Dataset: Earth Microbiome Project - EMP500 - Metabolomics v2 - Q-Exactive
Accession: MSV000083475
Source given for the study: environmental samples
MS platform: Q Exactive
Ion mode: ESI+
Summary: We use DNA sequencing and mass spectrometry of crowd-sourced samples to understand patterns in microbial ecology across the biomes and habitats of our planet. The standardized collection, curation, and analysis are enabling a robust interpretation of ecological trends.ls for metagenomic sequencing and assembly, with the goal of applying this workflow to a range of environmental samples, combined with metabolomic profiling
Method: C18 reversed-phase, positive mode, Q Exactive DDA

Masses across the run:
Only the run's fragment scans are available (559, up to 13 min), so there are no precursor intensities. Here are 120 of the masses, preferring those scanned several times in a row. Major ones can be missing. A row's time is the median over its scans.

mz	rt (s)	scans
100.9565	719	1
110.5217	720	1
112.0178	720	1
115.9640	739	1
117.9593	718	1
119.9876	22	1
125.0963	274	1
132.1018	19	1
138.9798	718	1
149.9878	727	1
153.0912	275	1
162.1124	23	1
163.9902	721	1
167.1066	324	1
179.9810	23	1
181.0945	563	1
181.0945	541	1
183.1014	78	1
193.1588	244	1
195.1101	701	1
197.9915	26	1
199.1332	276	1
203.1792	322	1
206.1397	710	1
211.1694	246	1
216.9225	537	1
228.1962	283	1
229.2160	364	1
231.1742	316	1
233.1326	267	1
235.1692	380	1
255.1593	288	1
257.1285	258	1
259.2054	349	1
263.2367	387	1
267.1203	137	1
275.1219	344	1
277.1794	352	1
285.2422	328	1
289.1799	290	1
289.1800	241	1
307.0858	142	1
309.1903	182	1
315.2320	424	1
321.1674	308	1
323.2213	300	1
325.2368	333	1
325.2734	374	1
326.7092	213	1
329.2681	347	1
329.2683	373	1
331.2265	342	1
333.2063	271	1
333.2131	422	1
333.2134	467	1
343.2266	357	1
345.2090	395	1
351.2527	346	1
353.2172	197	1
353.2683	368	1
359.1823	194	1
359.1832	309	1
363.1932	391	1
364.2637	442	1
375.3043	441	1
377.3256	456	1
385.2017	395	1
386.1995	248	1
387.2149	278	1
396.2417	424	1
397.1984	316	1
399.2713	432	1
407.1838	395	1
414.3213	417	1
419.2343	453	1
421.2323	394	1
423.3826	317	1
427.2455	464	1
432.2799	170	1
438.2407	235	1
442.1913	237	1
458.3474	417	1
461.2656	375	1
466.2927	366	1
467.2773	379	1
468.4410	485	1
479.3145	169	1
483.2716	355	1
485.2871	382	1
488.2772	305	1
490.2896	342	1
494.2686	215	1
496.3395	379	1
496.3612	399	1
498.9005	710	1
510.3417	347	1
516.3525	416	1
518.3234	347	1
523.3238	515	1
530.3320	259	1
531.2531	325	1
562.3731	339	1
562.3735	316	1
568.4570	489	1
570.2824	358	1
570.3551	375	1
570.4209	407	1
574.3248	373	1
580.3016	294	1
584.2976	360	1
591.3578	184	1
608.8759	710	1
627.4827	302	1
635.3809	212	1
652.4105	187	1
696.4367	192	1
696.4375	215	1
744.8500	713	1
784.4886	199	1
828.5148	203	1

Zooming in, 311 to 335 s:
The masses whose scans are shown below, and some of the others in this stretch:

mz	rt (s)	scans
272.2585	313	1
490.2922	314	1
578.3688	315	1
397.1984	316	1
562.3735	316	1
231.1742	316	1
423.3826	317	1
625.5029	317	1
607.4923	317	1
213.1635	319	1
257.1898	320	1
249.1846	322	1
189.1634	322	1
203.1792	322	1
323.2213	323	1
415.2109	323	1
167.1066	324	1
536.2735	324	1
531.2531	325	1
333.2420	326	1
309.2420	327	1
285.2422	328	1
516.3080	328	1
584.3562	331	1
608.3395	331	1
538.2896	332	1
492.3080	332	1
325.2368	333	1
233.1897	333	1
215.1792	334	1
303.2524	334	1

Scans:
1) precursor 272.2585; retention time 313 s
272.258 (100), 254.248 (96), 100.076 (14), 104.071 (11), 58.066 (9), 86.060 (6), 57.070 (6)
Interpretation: C16H34NO2+; most likely C16H33NO2 as [M+H]+. No structure assigned.
Peak formulas, by exact mass:
  57.070 C4H9+
  58.066 C3H8N+
  86.060 C4H8NO+ (C12H26O lost)
  100.076 C5H10NO+ (C11H24O lost)
  104.071 C4H10NO2+ (C12H24 lost)
  254.248 C16H32NO+ (H2O lost)
  272.258 C16H34NO2+ precursor
Candidates for C16H33NO2 [M+H]+, with the chance of each:
  CCCCCCCCCCCCN1CCOC(O)C1 (in silico): 11%
  something else: 89%

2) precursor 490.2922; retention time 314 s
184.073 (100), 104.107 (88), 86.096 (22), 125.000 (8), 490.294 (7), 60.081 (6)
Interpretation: lysophosphatidylcholine; LPC 16:3; C24H44NO7P; [M+H]+. The chain is known only by its carbons and double bonds.
Peak formulas, by exact mass:
  60.081 C3H10N+
  86.096 C5H12N+
  104.107 C5H14NO+
  125.000 C2H6O4P+
  184.073 C5H15NO4P+
  490.294 C24H45NO7P+ precursor

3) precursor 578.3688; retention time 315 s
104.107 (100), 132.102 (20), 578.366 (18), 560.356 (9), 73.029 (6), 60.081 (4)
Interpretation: Tentative composition C32H52NO8+.
Peak formulas, by exact mass:
  60.081 C3H10N+
  73.029 C3H5O2+
  104.107 C5H14NO+
  132.102 C6H14NO2+
  560.356 C32H50NO7+ (H2O lost)
  578.366 C32H52NO8+ precursor

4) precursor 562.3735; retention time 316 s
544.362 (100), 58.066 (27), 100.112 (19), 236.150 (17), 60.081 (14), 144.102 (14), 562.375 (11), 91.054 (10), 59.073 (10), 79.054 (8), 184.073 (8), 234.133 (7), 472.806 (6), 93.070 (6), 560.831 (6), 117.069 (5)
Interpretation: Ion formula C32H52NO7+; adduct and structure open.
Peak formulas, by exact mass:
  58.066 C3H8N+
  60.081 C3H10N+
  79.054 C6H7+
  91.054 C7H7+
  93.070 C7H9+
  100.112 C6H14N+
  117.069 C9H9+
  144.102 C7H14NO2+
  234.133 C10H20NO5+
  236.150 C10H22NO5+
  544.362 C32H50NO6+ (H2O lost)
  562.375 C32H52NO7+ precursor

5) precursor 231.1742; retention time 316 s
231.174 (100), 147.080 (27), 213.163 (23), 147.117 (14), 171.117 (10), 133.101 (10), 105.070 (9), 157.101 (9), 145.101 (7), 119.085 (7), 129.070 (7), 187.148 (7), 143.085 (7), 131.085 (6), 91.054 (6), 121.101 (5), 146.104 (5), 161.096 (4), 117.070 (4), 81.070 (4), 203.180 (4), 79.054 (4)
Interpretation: Ion formula C16H23O+; adduct and structure open.
Peak formulas, by exact mass:
  79.054 C6H7+ (C10H16O lost)
  81.070 C6H9+ (C10H14O lost)
  91.054 C7H7+ (C9H16O lost)
  105.070 C8H9+ (C8H14O lost)
  117.070 C9H9+ (C7H14O lost)
  119.085 C9H11+ (C7H12O lost)
  121.101 C9H13+ (C7H10O lost)
  129.070 C10H9+ (C6H14O lost)
  131.085 C10H11+ (C6H12O lost)
  133.101 C10H13+ (C6H10O lost)
  143.085 C11H11+ (C5H12O lost)
  145.101 C11H13+ (C5H10O lost)
  147.080 C10H11O+ (C6H12 lost)
  147.117 C11H15+ (C5H8O lost)
  157.101 C12H13+ (C4H10O lost)
  161.096 C11H13O+ (C5H10 lost)
  171.117 C13H15+ (C3H8O lost)
  187.148 C14H19+ (C2H4O lost)
  203.180 C15H23+ (CO lost)
  213.163 C16H21+ (H2O lost)
  231.174 C16H23O+ precursor

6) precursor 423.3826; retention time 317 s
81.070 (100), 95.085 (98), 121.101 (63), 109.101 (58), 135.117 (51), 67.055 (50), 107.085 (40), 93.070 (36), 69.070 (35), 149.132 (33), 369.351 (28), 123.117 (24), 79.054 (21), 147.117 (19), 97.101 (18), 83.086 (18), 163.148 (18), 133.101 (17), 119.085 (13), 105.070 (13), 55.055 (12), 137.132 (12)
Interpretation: Ion formula C27H51O3+; adduct and structure open.
Peak formulas, by exact mass:
  55.055 C4H7+
  67.055 C5H7+
  69.070 C5H9+
  79.054 C6H7+
  81.070 C6H9+
  83.086 C6H11+
  93.070 C7H9+
  95.085 C7H11+
  97.101 C7H13+
  105.070 C8H9+
  107.085 C8H11+
  109.101 C8H13+
  119.085 C9H11+
  121.101 C9H13+
  123.117 C9H15+
  133.101 C10H13+
  135.117 C10H15+
  137.132 C10H17+
  147.117 C11H15+
  149.132 C11H17+
  163.148 C12H19+
  369.351 C27H45+ (3 H2O lost)

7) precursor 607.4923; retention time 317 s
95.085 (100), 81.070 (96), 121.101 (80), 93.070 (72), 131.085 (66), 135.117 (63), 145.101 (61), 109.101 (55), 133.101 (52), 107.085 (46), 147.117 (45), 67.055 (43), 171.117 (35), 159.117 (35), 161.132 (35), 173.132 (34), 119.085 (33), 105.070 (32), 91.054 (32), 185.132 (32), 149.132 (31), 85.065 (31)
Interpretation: Ion C37H67O6+; neutral C37H66O6, RDBE 5; structure open.
Peak formulas, by exact mass:
  67.055 C5H7+
  81.070 C6H9+
  85.065 C5H9O+
  91.054 C7H7+
  93.070 C7H9+
  95.085 C7H11+
  105.070 C8H9+
  107.085 C8H11+
  109.101 C8H13+
  119.085 C9H11+
  121.101 C9H13+
  131.085 C10H11+
  133.101 C10H13+
  135.117 C10H15+
  145.101 C11H13+
  147.117 C11H15+
  149.132 C11H17+
  159.117 C12H15+
  161.132 C12H17+
  171.117 C13H15+
  173.132 C13H17+
  185.132 C14H17+

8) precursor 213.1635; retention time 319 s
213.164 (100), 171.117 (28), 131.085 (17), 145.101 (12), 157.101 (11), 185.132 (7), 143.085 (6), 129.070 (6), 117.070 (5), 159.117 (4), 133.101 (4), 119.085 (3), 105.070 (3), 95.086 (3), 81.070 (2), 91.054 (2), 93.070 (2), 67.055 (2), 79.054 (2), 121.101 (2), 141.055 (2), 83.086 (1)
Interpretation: Ion formula C16H21+; adduct and structure open.
Peak formulas, by exact mass:
  67.055 C5H7+ (C11H14 lost)
  79.054 C6H7+ (C10H14 lost)
  81.070 C6H9+ (C10H12 lost)
  83.086 C6H11+ (C10H10 lost)
  91.054 C7H7+ (C9H14 lost)
  93.070 C7H9+ (C9H12 lost)
  95.086 C7H11+ (C9H10 lost)
  105.070 C8H9+ (C8H12 lost)
  117.070 C9H9+ (C7H12 lost)
  119.085 C9H11+ (C7H10 lost)
  121.101 C9H13+ (C7H8 lost)
  129.070 C10H9+ (C6H12 lost)
  131.085 C10H11+ (C6H10 lost)
  133.101 C10H13+ (C6H8 lost)
  143.085 C11H11+ (C5H10 lost)
  145.101 C11H13+ (C5H8 lost)
  157.101 C12H13+ (C4H8 lost)
  159.117 C12H15+ (C4H6 lost)
  171.117 C13H15+ (C3H6 lost)
  185.132 C14H17+ (C2H4 lost)
  213.164 C16H21+ precursor

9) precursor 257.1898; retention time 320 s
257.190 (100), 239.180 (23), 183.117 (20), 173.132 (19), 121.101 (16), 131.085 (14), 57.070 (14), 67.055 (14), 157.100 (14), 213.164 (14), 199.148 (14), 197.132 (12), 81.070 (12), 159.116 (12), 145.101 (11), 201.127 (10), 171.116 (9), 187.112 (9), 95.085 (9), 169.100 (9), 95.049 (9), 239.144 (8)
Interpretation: Ion formula C18H25O+; adduct and structure open.
Peak formulas, by exact mass:
  57.070 C4H9+
  67.055 C5H7+ (C13H18O lost)
  81.070 C6H9+ (C12H16O lost)
  95.049 C6H7O+ (C12H18 lost)
  95.085 C7H11+ (C11H14O lost)
  121.101 C9H13+ (C9H12O lost)
  131.085 C10H11+ (C8H14O lost)
  145.101 C11H13+ (C7H12O lost)
  157.100 C12H13+ (C6H12O lost)
  159.116 C12H15+ (C6H10O lost)
  169.100 C13H13+ (C5H12O lost)
  171.116 C13H15+ (C5H10O lost)
  173.132 C13H17+ (C5H8O lost)
  183.117 C14H15+ (C4H10O lost)
  187.112 C13H15O+ (C5H10 lost)
  197.132 C15H17+ (C3H8O lost)
  199.148 C15H19+ (C3H6O lost)
  201.127 C14H17O+ (C4H8 lost)
  213.164 C16H21+ (C2H4O lost)
  239.180 C18H23+ (H2O lost)
  257.190 C18H25O+ precursor

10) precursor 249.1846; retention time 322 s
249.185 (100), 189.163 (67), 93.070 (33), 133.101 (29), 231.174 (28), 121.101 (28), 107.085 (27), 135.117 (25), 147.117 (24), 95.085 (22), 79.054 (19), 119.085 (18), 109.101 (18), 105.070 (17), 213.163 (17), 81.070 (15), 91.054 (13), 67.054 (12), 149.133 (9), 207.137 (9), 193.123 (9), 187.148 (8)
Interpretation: Ion formula C16H25O2+; adduct and structure open.
Peak formulas, by exact mass:
  67.054 C5H7+ (C11H18O2 lost)
  79.054 C6H7+ (C10H18O2 lost)
  81.070 C6H9+ (C10H16O2 lost)
  91.054 C7H7+ (C9H18O2 lost)
  93.070 C7H9+ (C9H16O2 lost)
  95.085 C7H11+ (C9H14O2 lost)
  105.070 C8H9+ (C8H16O2 lost)
  107.085 C8H11+ (C8H14O2 lost)
  109.101 C8H13+ (C8H12O2 lost)
  119.085 C9H11+ (C7H14O2 lost)
  121.101 C9H13+ (C7H12O2 lost)
  133.101 C10H13+ (C6H12O2 lost)
  135.117 C10H15+ (C6H10O2 lost)
  147.117 C11H15+ (C5H10O2 lost)
  149.133 C11H17+ (C5H8O2 lost)
  187.148 C14H19+ (C2H6O2 lost)
  189.163 C14H21+ (C2H4O2 lost)
  193.123 C12H17O2+ (C4H8 lost)
  207.137 C13H19O2+ (C3H6 lost)
  213.163 C16H21+ (2 H2O lost)
  231.174 C16H23O+ (H2O lost)
  249.185 C16H25O2+ precursor

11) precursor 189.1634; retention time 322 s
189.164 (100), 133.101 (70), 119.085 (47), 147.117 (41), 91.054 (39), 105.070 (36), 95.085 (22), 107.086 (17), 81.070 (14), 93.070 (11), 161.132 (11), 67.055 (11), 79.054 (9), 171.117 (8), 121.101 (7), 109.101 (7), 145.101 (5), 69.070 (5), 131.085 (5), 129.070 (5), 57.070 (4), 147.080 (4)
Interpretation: Ion formula C14H21+; adduct and structure open.
Peak formulas, by exact mass:
  57.070 C4H9+ (C10H12 lost)
  67.055 C5H7+ (C9H14 lost)
  69.070 C5H9+ (C9H12 lost)
  79.054 C6H7+ (C8H14 lost)
  81.070 C6H9+ (C8H12 lost)
  91.054 C7H7+ (C7H14 lost)
  93.070 C7H9+ (C7H12 lost)
  95.085 C7H11+ (C7H10 lost)
  105.070 C8H9+ (C6H12 lost)
  107.086 C8H11+ (C6H10 lost)
  109.101 C8H13+ (C6H8 lost)
  119.085 C9H11+ (C5H10 lost)
  121.101 C9H13+ (C5H8 lost)
  131.085 C10H11+ (C4H10 lost)
  133.101 C10H13+ (C4H8 lost)
  145.101 C11H13+ (C3H8 lost)
  147.117 C11H15+ (C3H6 lost)
  161.132 C12H17+ (C2H4 lost)
  189.164 C14H21+ precursor

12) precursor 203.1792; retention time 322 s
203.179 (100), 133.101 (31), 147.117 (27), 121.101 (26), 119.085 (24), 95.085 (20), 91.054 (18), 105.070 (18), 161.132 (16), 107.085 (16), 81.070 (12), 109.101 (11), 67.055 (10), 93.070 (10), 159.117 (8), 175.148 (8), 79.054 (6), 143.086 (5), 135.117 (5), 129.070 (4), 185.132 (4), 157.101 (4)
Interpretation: Ion formula C15H23+; adduct and structure open.
Peak formulas, by exact mass:
  67.055 C5H7+ (C10H16 lost)
  79.054 C6H7+ (C9H16 lost)
  81.070 C6H9+ (C9H14 lost)
  91.054 C7H7+ (C8H16 lost)
  93.070 C7H9+ (C8H14 lost)
  95.085 C7H11+ (C8H12 lost)
  105.070 C8H9+ (C7H14 lost)
  107.085 C8H11+ (C7H12 lost)
  109.101 C8H13+ (C7H10 lost)
  119.085 C9H11+ (C6H12 lost)
  121.101 C9H13+ (C6H10 lost)
  133.101 C10H13+ (C5H10 lost)
  135.117 C10H15+ (C5H8 lost)
  147.117 C11H15+ (C4H8 lost)
  159.117 C12H15+ (C3H8 lost)
  161.132 C12H17+ (C3H6 lost)
  175.148 C13H19+ (C2H4 lost)
  203.179 C15H23+ precursor

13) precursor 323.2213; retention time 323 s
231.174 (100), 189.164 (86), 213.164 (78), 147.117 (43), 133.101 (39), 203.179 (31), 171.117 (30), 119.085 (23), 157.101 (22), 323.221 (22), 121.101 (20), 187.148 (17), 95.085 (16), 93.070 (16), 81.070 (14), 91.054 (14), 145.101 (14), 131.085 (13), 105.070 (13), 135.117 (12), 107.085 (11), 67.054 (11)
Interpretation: Ion formula C19H31O4+; adduct and structure open.
Peak formulas, by exact mass:
  67.054 C5H7+
  81.070 C6H9+
  91.054 C7H7+
  93.070 C7H9+
  95.085 C7H11+
  105.070 C8H9+
  107.085 C8H11+
  119.085 C9H11+
  121.101 C9H13+
  131.085 C10H11+ (C9H20O4 lost)
  133.101 C10H13+ (C9H18O4 lost)
  135.117 C10H15+ (C9H16O4 lost)
  145.101 C11H13+ (C8H18O4 lost)
  147.117 C11H15+ (C8H16O4 lost)
  157.101 C12H13+
  171.117 C13H15+
  187.148 C14H19+ (C5H12O4 lost)
  189.164 C14H21+ (C5H10O4 lost)
  203.179 C15H23+ (C4H8O4 lost)
  213.164 C16H21+
  231.174 C16H23O+ (C3H8O3 lost)
  323.221 C19H31O4+ precursor

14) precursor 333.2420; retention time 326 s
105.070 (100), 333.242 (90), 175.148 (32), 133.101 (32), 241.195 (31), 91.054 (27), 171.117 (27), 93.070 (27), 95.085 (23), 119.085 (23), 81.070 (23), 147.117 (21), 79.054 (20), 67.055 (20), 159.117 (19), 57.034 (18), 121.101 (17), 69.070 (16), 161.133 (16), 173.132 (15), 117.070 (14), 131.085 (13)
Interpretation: Ion formula C21H33O3+; adduct and structure open.
Peak formulas, by exact mass:
  57.034 C3H5O+
  67.055 C5H7+
  69.070 C5H9+
  79.054 C6H7+
  81.070 C6H9+
  91.054 C7H7+
  93.070 C7H9+
  95.085 C7H11+
  105.070 C8H9+
  117.070 C9H9+
  119.085 C9H11+
  121.101 C9H13+
  131.085 C10H11+
  133.101 C10H13+
  147.117 C11H15+ (C10H18O3 lost)
  159.117 C12H15+ (C9H18O3 lost)
  161.133 C12H17+ (C9H16O3 lost)
  171.117 C13H15+ (C8H18O3 lost)
  173.132 C13H17+ (C8H16O3 lost)
  175.148 C13H19+ (C8H14O3 lost)
  241.195 C18H25+ (C3H8O3 lost)
  333.242 C21H33O3+ precursor

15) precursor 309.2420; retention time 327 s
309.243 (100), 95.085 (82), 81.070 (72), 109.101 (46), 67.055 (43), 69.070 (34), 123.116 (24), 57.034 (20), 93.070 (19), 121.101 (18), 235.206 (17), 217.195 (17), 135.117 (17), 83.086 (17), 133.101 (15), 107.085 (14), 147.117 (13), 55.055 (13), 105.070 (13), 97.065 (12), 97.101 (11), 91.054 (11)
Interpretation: Ion formula C19H33O3+; adduct and structure open. Possibly formed in the source.
Peak formulas, by exact mass:
  55.055 C4H7+
  57.034 C3H5O+
  67.055 C5H7+
  69.070 C5H9+
  81.070 C6H9+
  83.086 C6H11+
  91.054 C7H7+
  93.070 C7H9+
  95.085 C7H11+
  97.065 C6H9O+
  97.101 C7H13+
  105.070 C8H9+
  107.085 C8H11+
  109.101 C8H13+
  121.101 C9H13+ (C10H20O3 lost)
  123.116 C9H15+ (C10H18O3 lost)
  133.101 C10H13+ (C9H20O3 lost)
  135.117 C10H15+ (C9H18O3 lost)
  147.117 C11H15+ (C8H18O3 lost)
  217.195 C16H25+ (C3H8O3 lost)
  235.206 C16H27O+ (C3H6O2 lost)
  309.243 C19H33O3+ precursor

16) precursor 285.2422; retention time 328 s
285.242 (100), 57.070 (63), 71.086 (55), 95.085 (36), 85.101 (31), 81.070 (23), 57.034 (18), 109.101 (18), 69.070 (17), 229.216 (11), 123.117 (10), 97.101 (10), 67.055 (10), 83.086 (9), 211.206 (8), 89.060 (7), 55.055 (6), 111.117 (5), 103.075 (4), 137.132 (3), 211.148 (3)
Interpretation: [M+H-H2O]+ of MG 14:0, C17H34O4; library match, given at the level the spectrum supports. The spectrum gives chain length, not branching or attachment site. Class: monoacylglycerol.
Peak formulas, by exact mass:
  55.055 C4H7+
  57.034 C3H5O+
  57.070 C4H9+
  67.055 C5H7+
  69.070 C5H9+
  71.086 C5H11+
  81.070 C6H9+
  83.086 C6H11+
  85.101 C6H13+
  95.085 C7H11+ (C10H22O3 lost)
  97.101 C7H13+ (C10H20O3 lost)
  103.075 C5H11O2+ (C12H22O lost)
  109.101 C8H13+ (C9H20O3 lost)
  111.117 C8H15+ (C9H18O3 lost)
  123.117 C9H15+ (C8H18O3 lost)
  137.132 C10H17+ (C7H16O3 lost)
  211.206 C14H27O+ (C3H6O2 lost)
  229.216 C14H29O2+ (C3H4O lost)
  285.242 C17H33O3+ precursor

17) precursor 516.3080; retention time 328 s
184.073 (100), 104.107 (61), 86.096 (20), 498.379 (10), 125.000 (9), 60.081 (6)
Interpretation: Lipid: LPC 18:4 (C26H46NO7P, [M+H]+).
Peak formulas, by exact mass:
  60.081 C3H10N+
  86.096 C5H12N+
  104.107 C5H14NO+
  125.000 C2H6O4P+
  184.073 C5H15NO4P+

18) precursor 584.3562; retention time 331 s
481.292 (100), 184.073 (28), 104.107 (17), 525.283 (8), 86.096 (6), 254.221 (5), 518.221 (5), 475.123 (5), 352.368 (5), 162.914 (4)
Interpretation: By mass alone: 104.107 C5H14NO+, 86.096 C5H12N+. No formula scored well. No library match.

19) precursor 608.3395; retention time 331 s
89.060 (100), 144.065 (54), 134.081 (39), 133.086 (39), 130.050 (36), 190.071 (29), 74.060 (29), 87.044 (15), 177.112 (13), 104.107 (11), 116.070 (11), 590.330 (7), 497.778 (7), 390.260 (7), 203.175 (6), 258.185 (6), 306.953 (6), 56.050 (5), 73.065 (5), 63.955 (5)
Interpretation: By mass alone: 144.065 C6H10NO3+, 134.081 C5H12NO3+, 133.086 C6H13O3+, 130.050 C5H8NO3+, 116.070 C5H10NO2+, 104.107 C5H14NO+, 89.060 C4H9O2+, 87.044 C4H7O2+, 74.060 C3H8NO+, 73.065 C4H9O+, 56.050 C3H6N+. Tentative formulas, best first: C30H51NNaO10+, score 0.28; C27H50N3O12+, score 0.11. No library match.

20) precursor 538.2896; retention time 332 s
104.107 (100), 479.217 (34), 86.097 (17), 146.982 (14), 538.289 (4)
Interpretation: Elutes with scan 17, and together they fit one molecule, C26H46NO7P, as [M+H]+ there and [M+Na]+ here. A weak lead: LPC 18:4, C26H46NO7P, [M+Na]+.
Peak formulas, by exact mass:
  86.097 C5H12N+
  104.107 C5H14NO+
  146.982 C2H5NaO4P+
  479.217 C23H37NaO7P+ (C3H9N lost)
  538.289 C26H46NNaO7P+ precursor

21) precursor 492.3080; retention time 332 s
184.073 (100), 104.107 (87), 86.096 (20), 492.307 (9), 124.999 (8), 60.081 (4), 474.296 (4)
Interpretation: [M+H]+ of LPC 16:2, C24H46NO7P (rule-based lipid annotation).
Peak formulas, by exact mass:
  60.081 C3H10N+
  86.096 C5H12N+
  104.107 C5H14NO+
  124.999 C2H6O4P+
  184.073 C5H15NO4P+
  474.296 C24H45NO6P+ (H2O lost)
  492.307 C24H47NO7P+ precursor

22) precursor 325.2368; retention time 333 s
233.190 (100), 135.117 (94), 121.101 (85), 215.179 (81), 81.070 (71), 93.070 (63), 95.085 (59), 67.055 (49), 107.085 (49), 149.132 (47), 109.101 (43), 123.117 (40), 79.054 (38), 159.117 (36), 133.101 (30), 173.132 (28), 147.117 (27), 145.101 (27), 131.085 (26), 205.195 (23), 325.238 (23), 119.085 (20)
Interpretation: Likely the lipid MG 16:3 (C19H32O4, [M+H]+).
Peak formulas, by exact mass:
  67.055 C5H7+
  79.054 C6H7+
  81.070 C6H9+
  93.070 C7H9+
  95.085 C7H11+
  107.085 C8H11+
  109.101 C8H13+
  119.085 C9H11+
  121.101 C9H13+
  123.117 C9H15+
  131.085 C10H11+
  133.101 C10H13+ (C9H20O4 lost)
  135.117 C10H15+ (C9H18O4 lost)
  145.101 C11H13+
  147.117 C11H15+ (C8H18O4 lost)
  149.132 C11H17+ (C8H16O4 lost)
  159.117 C12H15+
  173.132 C13H17+
  205.195 C15H25+ (C4H8O4 lost)
  215.179 C16H23+
  233.190 C16H25O+ (C3H8O3 lost)
  325.238 C19H33O4+ precursor

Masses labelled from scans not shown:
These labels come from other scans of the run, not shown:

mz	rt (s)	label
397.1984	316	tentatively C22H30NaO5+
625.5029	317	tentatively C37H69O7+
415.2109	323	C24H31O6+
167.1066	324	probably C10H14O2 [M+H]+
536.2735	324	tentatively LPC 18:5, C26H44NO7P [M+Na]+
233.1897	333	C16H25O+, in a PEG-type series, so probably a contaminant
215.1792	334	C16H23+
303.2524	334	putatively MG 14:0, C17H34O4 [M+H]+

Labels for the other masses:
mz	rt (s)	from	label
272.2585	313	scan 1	probably C16H33NO2 [M+H]+
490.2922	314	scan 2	LPC 16:3, C24H44NO7P [M+H]+
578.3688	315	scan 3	tentatively C32H52NO8+
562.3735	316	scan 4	C32H52NO7+
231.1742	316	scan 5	C16H23O+
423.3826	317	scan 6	C27H51O3+
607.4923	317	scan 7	C37H67O6+
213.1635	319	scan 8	C16H21+
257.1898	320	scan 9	C18H25O+
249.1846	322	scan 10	C16H25O2+
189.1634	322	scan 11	C14H21+, in a PEG-type series, so probably a contaminant
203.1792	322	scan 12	C15H23+
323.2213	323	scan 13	C19H31O4+
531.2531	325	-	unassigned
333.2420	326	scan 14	C21H33O3+
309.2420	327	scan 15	C19H33O3+
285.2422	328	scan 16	putatively MG 14:0, C17H34O4 [M+H-H2O]+
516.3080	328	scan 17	LPC 18:4, C26H46NO7P [M+H]+
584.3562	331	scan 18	unassigned
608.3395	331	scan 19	unassigned
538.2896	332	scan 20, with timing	probably [M+Na]+ of the molecule that gives 516.3080 (LPC 18:4)
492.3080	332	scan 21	LPC 16:2, C24H46NO7P [M+H]+
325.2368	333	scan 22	likely MG 16:3, C19H32O4 [M+H]+

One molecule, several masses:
- At 328 s, 2 masses probably come from one molecule, LPC 18:4 (C26H46NO7P): 516.3080 [M+H]+ and 538.2896 [M+Na]+.